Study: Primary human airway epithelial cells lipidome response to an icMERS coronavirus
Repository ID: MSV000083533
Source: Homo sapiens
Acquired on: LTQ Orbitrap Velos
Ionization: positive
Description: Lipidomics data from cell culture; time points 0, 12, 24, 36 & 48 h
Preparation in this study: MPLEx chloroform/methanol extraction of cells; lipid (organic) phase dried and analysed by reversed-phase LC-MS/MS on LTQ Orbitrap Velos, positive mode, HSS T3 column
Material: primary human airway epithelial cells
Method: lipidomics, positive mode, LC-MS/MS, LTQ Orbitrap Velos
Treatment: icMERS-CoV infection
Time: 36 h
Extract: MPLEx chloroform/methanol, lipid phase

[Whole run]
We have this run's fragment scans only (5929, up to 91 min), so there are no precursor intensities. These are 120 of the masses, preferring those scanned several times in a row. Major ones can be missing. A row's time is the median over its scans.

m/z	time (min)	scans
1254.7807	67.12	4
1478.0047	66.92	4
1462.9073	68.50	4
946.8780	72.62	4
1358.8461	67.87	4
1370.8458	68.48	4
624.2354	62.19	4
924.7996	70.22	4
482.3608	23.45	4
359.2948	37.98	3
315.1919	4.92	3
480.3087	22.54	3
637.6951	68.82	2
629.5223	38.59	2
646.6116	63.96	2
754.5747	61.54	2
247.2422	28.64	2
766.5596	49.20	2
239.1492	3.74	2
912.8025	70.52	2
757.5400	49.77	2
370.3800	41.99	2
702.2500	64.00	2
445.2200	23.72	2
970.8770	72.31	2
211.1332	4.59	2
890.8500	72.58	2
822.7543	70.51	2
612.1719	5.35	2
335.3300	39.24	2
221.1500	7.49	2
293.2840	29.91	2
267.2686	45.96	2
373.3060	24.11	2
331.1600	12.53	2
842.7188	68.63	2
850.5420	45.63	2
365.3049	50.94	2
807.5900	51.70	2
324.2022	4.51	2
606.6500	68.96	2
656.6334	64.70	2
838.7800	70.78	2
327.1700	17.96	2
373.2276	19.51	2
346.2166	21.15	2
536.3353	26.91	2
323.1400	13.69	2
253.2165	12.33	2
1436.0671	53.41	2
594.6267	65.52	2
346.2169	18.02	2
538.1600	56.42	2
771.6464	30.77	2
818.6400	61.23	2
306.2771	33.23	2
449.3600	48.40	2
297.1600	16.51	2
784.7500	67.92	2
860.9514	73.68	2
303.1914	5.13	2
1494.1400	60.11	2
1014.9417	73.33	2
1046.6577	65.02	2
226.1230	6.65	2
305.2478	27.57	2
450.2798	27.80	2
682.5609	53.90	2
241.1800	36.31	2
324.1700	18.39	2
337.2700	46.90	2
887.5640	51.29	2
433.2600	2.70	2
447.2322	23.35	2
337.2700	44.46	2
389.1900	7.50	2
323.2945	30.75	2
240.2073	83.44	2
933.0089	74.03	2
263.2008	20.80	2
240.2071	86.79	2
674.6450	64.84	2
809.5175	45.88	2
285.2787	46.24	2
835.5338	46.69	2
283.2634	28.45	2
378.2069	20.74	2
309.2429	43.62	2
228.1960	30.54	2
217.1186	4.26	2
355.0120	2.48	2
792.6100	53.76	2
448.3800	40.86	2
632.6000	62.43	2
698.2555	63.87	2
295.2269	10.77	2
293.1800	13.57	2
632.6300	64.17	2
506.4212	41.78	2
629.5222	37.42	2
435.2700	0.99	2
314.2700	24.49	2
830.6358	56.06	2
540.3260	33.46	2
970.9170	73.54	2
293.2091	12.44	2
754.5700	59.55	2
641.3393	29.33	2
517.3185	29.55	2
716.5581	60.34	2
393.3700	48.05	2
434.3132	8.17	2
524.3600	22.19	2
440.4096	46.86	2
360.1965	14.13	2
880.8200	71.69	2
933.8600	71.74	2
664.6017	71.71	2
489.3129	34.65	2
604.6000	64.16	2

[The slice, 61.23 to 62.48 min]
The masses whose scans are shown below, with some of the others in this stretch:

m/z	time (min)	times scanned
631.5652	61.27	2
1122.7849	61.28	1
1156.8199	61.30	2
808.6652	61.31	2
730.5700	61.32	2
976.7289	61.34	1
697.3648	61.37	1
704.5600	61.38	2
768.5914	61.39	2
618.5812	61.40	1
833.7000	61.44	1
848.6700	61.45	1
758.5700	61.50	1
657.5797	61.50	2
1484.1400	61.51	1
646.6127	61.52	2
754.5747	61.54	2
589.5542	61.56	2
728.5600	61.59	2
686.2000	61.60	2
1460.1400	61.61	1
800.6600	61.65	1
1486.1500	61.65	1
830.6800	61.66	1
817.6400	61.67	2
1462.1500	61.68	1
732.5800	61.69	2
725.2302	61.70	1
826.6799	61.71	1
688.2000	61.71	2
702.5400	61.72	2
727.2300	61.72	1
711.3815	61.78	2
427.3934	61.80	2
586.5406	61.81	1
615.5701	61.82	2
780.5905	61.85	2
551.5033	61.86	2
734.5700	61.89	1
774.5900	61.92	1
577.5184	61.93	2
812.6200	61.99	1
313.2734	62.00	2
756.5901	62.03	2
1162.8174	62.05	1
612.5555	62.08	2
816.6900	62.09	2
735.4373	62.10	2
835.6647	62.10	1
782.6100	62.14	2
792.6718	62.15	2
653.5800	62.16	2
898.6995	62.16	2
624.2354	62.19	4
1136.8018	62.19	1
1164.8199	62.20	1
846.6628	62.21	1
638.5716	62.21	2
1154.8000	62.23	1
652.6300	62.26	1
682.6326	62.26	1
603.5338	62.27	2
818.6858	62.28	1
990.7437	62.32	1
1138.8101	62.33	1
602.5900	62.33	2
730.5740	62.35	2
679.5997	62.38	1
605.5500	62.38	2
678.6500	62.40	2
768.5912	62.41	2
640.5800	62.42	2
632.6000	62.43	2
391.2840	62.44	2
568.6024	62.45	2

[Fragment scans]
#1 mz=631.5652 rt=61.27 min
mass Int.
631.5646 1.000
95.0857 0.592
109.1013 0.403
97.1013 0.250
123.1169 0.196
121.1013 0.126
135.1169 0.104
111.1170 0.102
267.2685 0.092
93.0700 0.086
Ion formula probably C41H75O4+.
Assigned peaks:
- 631.5646: precursor
- 267.2685: C18H35O+
- 135.1169: C10H15+
- 123.1169: C9H15+
- 121.1013: C9H13+
- 111.1170: C8H15+
- 109.1013: C8H13+
- 97.1013: C7H13+
- 95.0857: C7H11+
- 93.0700: C7H9+

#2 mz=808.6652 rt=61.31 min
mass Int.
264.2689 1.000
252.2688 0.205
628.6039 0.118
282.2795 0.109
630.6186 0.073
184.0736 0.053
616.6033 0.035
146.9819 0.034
Fragments are those of a hexosylceramide. Mass fits HexCer 18:1;O2/24:2, C48H89NO8, as [M+H]+.
Assigned peaks:
- 630.6186: C42H80NO2+
- 628.6039: C42H78NO2+
- 282.2795: C18H36NO+
- 264.2689: C18H34N+
- 252.2688: C17H34N+

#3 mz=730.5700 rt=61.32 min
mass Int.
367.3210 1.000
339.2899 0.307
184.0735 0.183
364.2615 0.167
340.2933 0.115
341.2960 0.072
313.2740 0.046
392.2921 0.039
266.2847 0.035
The ion is C41H81NO7P+. Confidence 0.99. Likely class: Glycerophospholipids.
Assigned peaks:
- 367.3210: C23H43O3+
- 364.2615: C18H39NO4P+
- 339.2899: C21H39O3+
- 313.2740: C19H37O3+
- 184.0735: C5H15NO4P+

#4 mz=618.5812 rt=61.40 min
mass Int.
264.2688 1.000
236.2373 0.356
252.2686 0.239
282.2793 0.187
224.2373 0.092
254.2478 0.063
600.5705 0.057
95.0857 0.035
Level 3: Cer 40:3;O2 | C40H75NO3 | [M+H]+.
Assigned peaks:
- 600.5705: C40H74NO2+ (loss of H2O)
- 282.2793: C18H36NO+
- 264.2688: C18H34N+
- 254.2478: C16H32NO+
- 252.2686: C17H34N+
- 236.2373: C16H30N+
- 224.2373: C15H30N+

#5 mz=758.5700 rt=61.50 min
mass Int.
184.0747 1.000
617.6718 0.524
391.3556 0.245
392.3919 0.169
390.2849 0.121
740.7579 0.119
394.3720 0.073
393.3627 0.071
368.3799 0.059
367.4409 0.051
Fragments are those of a phosphatidylcholine. Mass fits PC 34:2, C42H80NO8P, as [M+H]+. Only the total of carbons and double bonds is known.
Assigned peaks:
- 391.3556: C26H47O2+

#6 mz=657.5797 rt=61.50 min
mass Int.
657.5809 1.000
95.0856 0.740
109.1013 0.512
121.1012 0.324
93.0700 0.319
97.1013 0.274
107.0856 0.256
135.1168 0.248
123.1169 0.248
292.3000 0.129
Likely formula C43H78O5 ([M+H-H2O]+, ion C43H77O4+). Confidence 0.93.
Assigned peaks:
- 657.5809: precursor
- 135.1168: C10H15+
- 123.1169: C9H15+
- 121.1012: C9H13+
- 109.1013: C8H13+
- 107.0856: C8H11+
- 97.1013: C7H13+
- 95.0856: C7H11+
- 93.0700: C7H9+

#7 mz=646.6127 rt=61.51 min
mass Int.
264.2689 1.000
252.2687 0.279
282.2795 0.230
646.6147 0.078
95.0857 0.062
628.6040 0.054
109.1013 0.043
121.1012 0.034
Fragments are those of a ceramide. Mass fits Cer 18:1;O2/24:2, C42H79NO3, as [M+H]+.
Assigned peaks:
- 646.6147: precursor
- 628.6040: C42H78NO2+ (loss of H2O)
- 282.2795: C18H36NO+
- 264.2689: C18H34N+
- 252.2687: C17H34N+
- 109.1013: C8H13+
- 95.0857: C7H11+

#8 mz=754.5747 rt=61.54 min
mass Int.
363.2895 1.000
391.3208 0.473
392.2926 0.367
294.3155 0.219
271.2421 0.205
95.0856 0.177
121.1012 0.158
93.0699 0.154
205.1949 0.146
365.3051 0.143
The ion is C43H81NO7P+. Confidence 1.00.
Assigned peaks:
- 392.2926: C20H43NO4P+
- 391.3208: C25H43O3+
- 365.3051: C23H41O3+
- 363.2895: C23H39O3+
- 294.3155: C20H40N+
- 271.2421: C20H31+
- 205.1949: C15H25+
- 121.1012: C9H13+
- 95.0856: C7H11+
- 93.0699: C7H9+

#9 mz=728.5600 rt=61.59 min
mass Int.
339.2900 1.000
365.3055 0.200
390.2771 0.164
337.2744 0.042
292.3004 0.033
Likely formula C41H78NO7P ([M+H]+, ion C41H79NO7P+). Confidence 0.97. Likely class: Glycerophospholipids.
Assigned peaks:
- 365.3055: C23H41O3+
- 339.2900: C21H39O3+
- 337.2744: C21H37O3+

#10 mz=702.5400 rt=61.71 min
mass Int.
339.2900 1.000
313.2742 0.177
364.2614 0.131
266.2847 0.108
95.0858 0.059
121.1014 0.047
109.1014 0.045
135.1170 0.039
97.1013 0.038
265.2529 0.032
Likely formula C39H76NO7P ([M+H]+, ion C39H77NO7P+). Confidence 0.99. Likely class: Glycerophospholipids.
Assigned peaks:
- 364.2614: C18H39NO4P+
- 339.2900: C21H39O3+
- 313.2742: C19H37O3+
- 266.2847: C18H36N+
- 121.1014: C9H13+
- 109.1014: C8H13+
- 95.0858: C7H11+

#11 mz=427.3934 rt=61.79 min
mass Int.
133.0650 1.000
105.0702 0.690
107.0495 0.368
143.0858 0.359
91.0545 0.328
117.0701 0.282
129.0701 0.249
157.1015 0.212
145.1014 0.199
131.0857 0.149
The ion is C30H51O+. Confidence 0.96.
Assigned peaks:
- 157.1015: C12H13+
- 145.1014: C11H13+
- 143.0858: C11H11+
- 133.0650: C9H9O+
- 131.0857: C10H11+
- 129.0701: C10H9+
- 117.0701: C9H9+
- 107.0495: C7H7O+
- 105.0702: C8H9+
- 91.0545: C7H7+

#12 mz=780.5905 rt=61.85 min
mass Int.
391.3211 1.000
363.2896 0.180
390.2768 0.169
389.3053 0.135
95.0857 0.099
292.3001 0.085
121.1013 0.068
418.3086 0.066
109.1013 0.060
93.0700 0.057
Likely formula C45H82NO7P ([M+H]+, ion C45H83NO7P+). Confidence 0.96. Likely class: Glycerophospholipids.
Assigned peaks:
- 391.3211: C25H43O3+
- 390.2768: C20H41NO4P+
- 389.3053: C25H41O3+
- 363.2896: C23H39O3+
- 292.3001: C20H38N+
- 121.1013: C9H13+
- 109.1013: C8H13+
- 95.0857: C7H11+
- 93.0700: C7H9+

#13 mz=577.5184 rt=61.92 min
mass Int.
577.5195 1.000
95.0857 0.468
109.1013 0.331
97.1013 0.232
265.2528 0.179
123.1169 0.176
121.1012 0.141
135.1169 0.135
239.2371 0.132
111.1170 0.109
The ion is C37H69O4+. Confidence 1.00. Likely class: Glycerolipids.
Assigned peaks:
- 577.5195: precursor
- 265.2528: C18H33O+
- 239.2371: C16H31O+
- 135.1169: C10H15+
- 123.1169: C9H15+
- 121.1012: C9H13+
- 111.1170: C8H15+
- 109.1013: C8H13+
- 97.1013: C7H13+
- 95.0857: C7H11+

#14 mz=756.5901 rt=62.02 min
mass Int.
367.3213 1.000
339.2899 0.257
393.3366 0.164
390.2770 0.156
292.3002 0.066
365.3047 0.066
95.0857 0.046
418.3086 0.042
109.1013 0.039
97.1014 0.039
The ion is C43H83NO7P+. Confidence 0.99. Likely class: Glycerophospholipids.
Assigned peaks:
- 418.3086: C22H45NO4P+
- 393.3366: C25H45O3+
- 390.2770: C20H41NO4P+
- 367.3213: C23H43O3+
- 365.3047: C23H41O3+
- 339.2899: C21H39O3+
- 292.3002: C20H38N+
- 95.0857: C7H11+

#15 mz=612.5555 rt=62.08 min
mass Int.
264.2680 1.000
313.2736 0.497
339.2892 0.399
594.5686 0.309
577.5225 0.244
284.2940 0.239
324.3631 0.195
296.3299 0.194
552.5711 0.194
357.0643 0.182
The ion is C37H74NO5+. Confidence 0.99. Likely class: Glycerolipids.
Assigned peaks:
- 577.5225: C37H69O4+ (loss of H2O + NH3)
- 339.2892: C21H39O3+
- 324.3631: C22H46N+
- 313.2736: C19H37O3+
- 296.3299: C20H42N+
- 284.2940: C18H38NO+
- 264.2680: C18H34N+

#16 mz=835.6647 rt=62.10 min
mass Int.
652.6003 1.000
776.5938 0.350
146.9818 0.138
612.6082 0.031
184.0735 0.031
Lipid SM 42:2;O2 (C47H93N2O6P, [M+Na]+); chains and positions are not fixed. Confidence 0.95.
Assigned peaks:
- 776.5938: C44H84NNaO6P+ (loss of C3H9N)
- 146.9818: C2H5NaO4P+

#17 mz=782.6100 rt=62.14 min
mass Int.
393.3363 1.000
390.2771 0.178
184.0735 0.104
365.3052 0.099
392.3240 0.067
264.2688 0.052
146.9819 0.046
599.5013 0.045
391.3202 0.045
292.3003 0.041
Likely formula C45H84NO7P ([M+H]+, ion C45H85NO7P+). Confidence 0.98. Likely class: Glycerophospholipids.
Assigned peaks:
- 599.5013: C39H67O4+
- 393.3363: C25H45O3+
- 391.3202: C25H43O3+
- 365.3052: C23H41O3+
- 292.3003: C20H38N+
- 264.2688: C18H34N+
- 184.0735: C5H15NO4P+

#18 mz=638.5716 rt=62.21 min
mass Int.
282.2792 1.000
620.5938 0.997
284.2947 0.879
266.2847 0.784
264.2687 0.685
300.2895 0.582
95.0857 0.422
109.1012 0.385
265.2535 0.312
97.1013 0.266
The ion is C39H76NO5+. Confidence 0.99. Likely class: Glycerolipids.
Assigned peaks:
- 300.2895: C18H38NO2+
- 284.2947: C18H38NO+
- 282.2792: C18H36NO+
- 266.2847: C18H36N+
- 265.2535: C18H33O+
- 264.2687: C18H34N+
- 109.1012: C8H13+
- 97.1013: C7H13+
- 95.0857: C7H11+

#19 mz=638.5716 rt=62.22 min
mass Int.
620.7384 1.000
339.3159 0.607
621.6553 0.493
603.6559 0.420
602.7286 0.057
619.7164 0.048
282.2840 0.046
The ion is C39H76NO5+. This scan alone may not settle the call. Some main peaks are unassigned, so the spectrum may be mixed.

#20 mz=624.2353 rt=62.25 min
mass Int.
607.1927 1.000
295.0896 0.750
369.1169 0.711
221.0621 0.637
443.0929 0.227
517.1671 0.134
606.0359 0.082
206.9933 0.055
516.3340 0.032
Reads as siloxane background ion. This scan alone may not settle the call. Confidence 0.93.

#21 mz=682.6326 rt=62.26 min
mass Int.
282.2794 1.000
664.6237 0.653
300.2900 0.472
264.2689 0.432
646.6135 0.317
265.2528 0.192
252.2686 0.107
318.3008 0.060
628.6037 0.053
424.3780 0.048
Tentatively the lipid Cer 42:1;O4 (C42H83NO5, [M+H]+). Confidence 0.55.
Assigned peaks:
- 664.6237: C42H82NO4+ (loss of H2O)
- 646.6135: C42H80NO3+ (loss of 2 H2O)
- 628.6037: C42H78NO2+ (loss of 3 H2O)
- 424.3780: C26H50NO3+
- 318.3008: C18H40NO3+
- 300.2900: C18H38NO2+
- 282.2794: C18H36NO+
- 265.2528: C18H33O+
- 264.2689: C18H34N+
- 252.2686: C17H34N+

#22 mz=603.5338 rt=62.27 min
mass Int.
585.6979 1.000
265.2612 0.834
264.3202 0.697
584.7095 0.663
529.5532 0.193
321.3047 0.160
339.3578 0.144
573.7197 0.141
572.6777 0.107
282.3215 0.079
Ion formula probably C39H71O4+. This scan alone may not settle the call. Some main peaks are unassigned, so the spectrum may be mixed.

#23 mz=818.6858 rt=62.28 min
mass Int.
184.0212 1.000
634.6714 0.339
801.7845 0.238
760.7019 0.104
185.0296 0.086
Ion formula probably C50H92NO7+. This scan alone may not settle the call. Some main peaks are unassigned, so the spectrum may be mixed.

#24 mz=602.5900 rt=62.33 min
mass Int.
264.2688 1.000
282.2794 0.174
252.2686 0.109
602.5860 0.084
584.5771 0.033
Lipid: Cer 18:1;O2/22:1 (C40H77NO3, [M+H-H2O]+).
Assigned peaks:
- 602.5860: precursor
- 282.2794: C18H36NO+
- 264.2688: C18H34N+
- 252.2686: C17H34N+

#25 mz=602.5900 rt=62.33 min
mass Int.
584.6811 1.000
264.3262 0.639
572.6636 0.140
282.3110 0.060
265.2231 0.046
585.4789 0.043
The ion is C40H76NO2+. This scan alone may not settle the call. Some main peaks are unassigned, so the spectrum may be mixed.

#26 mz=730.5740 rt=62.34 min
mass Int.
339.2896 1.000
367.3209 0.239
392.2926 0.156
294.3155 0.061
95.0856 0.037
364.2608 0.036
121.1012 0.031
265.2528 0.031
The ion is C41H81NO7P+. Confidence 0.99. Likely class: Glycerophospholipids.
Assigned peaks:
- 392.2926: C20H43NO4P+
- 367.3209: C23H43O3+
- 339.2896: C21H39O3+
- 294.3155: C20H40N+

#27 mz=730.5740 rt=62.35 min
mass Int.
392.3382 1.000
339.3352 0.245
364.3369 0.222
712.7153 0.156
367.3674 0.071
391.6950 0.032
The ion is C41H81NO7P+. This scan alone may not settle the call.

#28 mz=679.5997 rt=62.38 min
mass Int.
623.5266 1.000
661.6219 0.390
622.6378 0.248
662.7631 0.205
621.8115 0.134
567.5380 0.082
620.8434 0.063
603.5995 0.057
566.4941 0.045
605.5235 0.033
Reads as inorganic or metal-containing ion. Confidence 0.65.

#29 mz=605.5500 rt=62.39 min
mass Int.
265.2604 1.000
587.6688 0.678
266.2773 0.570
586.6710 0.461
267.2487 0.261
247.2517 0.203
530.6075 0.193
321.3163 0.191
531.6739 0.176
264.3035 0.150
Ion formula probably C39H73O4+.

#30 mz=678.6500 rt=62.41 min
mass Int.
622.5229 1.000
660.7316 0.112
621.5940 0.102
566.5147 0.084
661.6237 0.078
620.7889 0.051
Reads as inorganic or metal-containing ion. Confidence 0.65.

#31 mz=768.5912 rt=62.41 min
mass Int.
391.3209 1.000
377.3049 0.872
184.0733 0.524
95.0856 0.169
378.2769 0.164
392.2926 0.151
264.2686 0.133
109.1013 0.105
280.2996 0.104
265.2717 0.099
The ion is C44H83NO7P+. Confidence 0.98. Likely class: Glycerophospholipids.
Assigned peaks:
- 392.2926: C20H43NO4P+
- 391.3209: C25H43O3+
- 378.2769: C19H41NO4P+
- 377.3049: C24H41O3+
- 280.2996: C19H38N+
- 264.2686: C18H34N+
- 184.0733: C5H15NO4P+
- 109.1013: C8H13+
- 95.0856: C7H11+

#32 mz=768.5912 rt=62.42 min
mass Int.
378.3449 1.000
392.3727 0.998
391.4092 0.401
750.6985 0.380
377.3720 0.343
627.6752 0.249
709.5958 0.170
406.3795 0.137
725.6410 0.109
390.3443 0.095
Ion formula probably C44H83NO7P+. Some main peaks are unassigned, so the spectrum may be mixed.

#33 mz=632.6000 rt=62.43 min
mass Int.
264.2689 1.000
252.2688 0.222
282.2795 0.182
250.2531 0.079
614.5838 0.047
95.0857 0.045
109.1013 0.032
Lipid: Cer 18:1;O2/23:2 (C41H77NO3, [M+H]+).
Assigned peaks:
- 282.2795: C18H36NO+
- 264.2689: C18H34N+
- 252.2688: C17H34N+
- 250.2531: C17H32N+
- 95.0857: C7H11+

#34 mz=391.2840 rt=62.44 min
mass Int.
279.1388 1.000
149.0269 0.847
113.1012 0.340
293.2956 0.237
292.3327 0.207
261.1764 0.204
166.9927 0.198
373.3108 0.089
Ion formula probably C24H39O4+. Some main peaks are unassigned, so the spectrum may be mixed.

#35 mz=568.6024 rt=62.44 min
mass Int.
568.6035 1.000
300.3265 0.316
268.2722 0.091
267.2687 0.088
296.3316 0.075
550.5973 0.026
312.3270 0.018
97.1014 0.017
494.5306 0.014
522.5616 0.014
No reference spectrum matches. Tentative formulas, best first: C37H78NO2+ 0.57. If right, neutral C37H77NO2, [M+H]+. Assuming C37H78NO2+: peaks explained: 522.5616 C35H72NO+, 494.5306 C33H68NO+, 312.3270 C20H42NO+, 300.3265 C19H42NO+, 296.3316 C20H42N+, 267.2687 C18H35O+, 97.1014 C7H13+.

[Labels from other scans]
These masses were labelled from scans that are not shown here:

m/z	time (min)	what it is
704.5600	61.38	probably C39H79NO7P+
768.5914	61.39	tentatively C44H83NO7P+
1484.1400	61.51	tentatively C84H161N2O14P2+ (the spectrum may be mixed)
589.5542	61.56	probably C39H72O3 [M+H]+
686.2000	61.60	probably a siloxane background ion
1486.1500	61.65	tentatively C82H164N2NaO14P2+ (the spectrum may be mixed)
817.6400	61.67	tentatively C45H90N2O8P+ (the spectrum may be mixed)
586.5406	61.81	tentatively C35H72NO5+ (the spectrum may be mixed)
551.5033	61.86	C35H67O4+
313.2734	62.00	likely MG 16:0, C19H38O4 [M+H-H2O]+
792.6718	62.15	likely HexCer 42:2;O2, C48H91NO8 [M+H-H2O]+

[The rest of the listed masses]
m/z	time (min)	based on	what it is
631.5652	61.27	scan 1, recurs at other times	tentatively C41H75O4+ (perhaps background, or a peak's tail)
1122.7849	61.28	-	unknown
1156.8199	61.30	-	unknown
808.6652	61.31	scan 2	HexCer 18:1;O2/24:2, C48H89NO8 [M+H]+
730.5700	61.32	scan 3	C41H81NO7P+
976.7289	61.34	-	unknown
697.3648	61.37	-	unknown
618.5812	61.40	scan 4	Cer 40:3;O2, C40H75NO3 [M+H]+
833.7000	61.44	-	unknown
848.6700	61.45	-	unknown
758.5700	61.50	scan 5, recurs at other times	PC 34:2, C42H80NO8P [M+H]+ (perhaps background, or a peak's tail)
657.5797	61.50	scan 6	probably C43H78O5 [M+H-H2O]+
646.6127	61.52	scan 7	Cer 18:1;O2/24:2, C42H79NO3 [M+H]+
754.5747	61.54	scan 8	C43H81NO7P+
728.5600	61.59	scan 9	probably C41H78NO7P [M+H]+
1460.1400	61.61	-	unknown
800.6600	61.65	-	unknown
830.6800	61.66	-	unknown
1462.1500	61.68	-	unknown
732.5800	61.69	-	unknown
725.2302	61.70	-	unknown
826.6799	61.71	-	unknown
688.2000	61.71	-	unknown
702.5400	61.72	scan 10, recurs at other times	probably C39H76NO7P [M+H]+ (perhaps background, or a peak's tail)
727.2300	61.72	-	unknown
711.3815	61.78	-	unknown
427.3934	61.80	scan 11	C30H51O+
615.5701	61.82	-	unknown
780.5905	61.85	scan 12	probably C45H82NO7P [M+H]+
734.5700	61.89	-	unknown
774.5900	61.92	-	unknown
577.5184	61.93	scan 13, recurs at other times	C37H69O4+ (perhaps background, or a peak's tail)
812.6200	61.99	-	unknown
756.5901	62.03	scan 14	C43H83NO7P+
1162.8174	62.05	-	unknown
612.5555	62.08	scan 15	C37H74NO5+
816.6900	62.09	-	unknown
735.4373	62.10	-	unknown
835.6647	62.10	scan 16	SM 42:2;O2, C47H93N2O6P [M+Na]+
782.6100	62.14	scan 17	probably C45H84NO7P [M+H]+
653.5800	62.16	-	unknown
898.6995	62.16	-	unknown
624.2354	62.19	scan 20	probably a siloxane background ion
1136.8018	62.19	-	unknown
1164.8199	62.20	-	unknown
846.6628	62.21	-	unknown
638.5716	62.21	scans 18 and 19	C39H76NO5+
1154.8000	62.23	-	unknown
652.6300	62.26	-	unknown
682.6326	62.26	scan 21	tentatively Cer 42:1;O4, C42H83NO5 [M+H]+
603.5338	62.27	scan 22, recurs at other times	tentatively C39H71O4+ (the spectrum may be mixed) (perhaps background, or a peak's tail)
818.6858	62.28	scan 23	tentatively C50H92NO7+ (the spectrum may be mixed)
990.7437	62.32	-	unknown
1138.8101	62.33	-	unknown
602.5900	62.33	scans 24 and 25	Cer 18:1;O2/22:1, C40H77NO3 [M+H-H2O]+
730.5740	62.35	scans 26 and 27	C41H81NO7P+
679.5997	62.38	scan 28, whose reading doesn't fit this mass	unknown
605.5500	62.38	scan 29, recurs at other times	tentatively C39H73O4+ (perhaps background, or a peak's tail)
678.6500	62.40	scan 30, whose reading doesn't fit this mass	unknown
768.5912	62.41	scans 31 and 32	C44H83NO7P+
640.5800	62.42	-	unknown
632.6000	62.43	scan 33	Cer 18:1;O2/23:2, C41H77NO3 [M+H]+
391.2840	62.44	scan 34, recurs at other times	tentatively C24H39O4+ (the spectrum may be mixed) (perhaps background, or a peak's tail)
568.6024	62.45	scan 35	unknown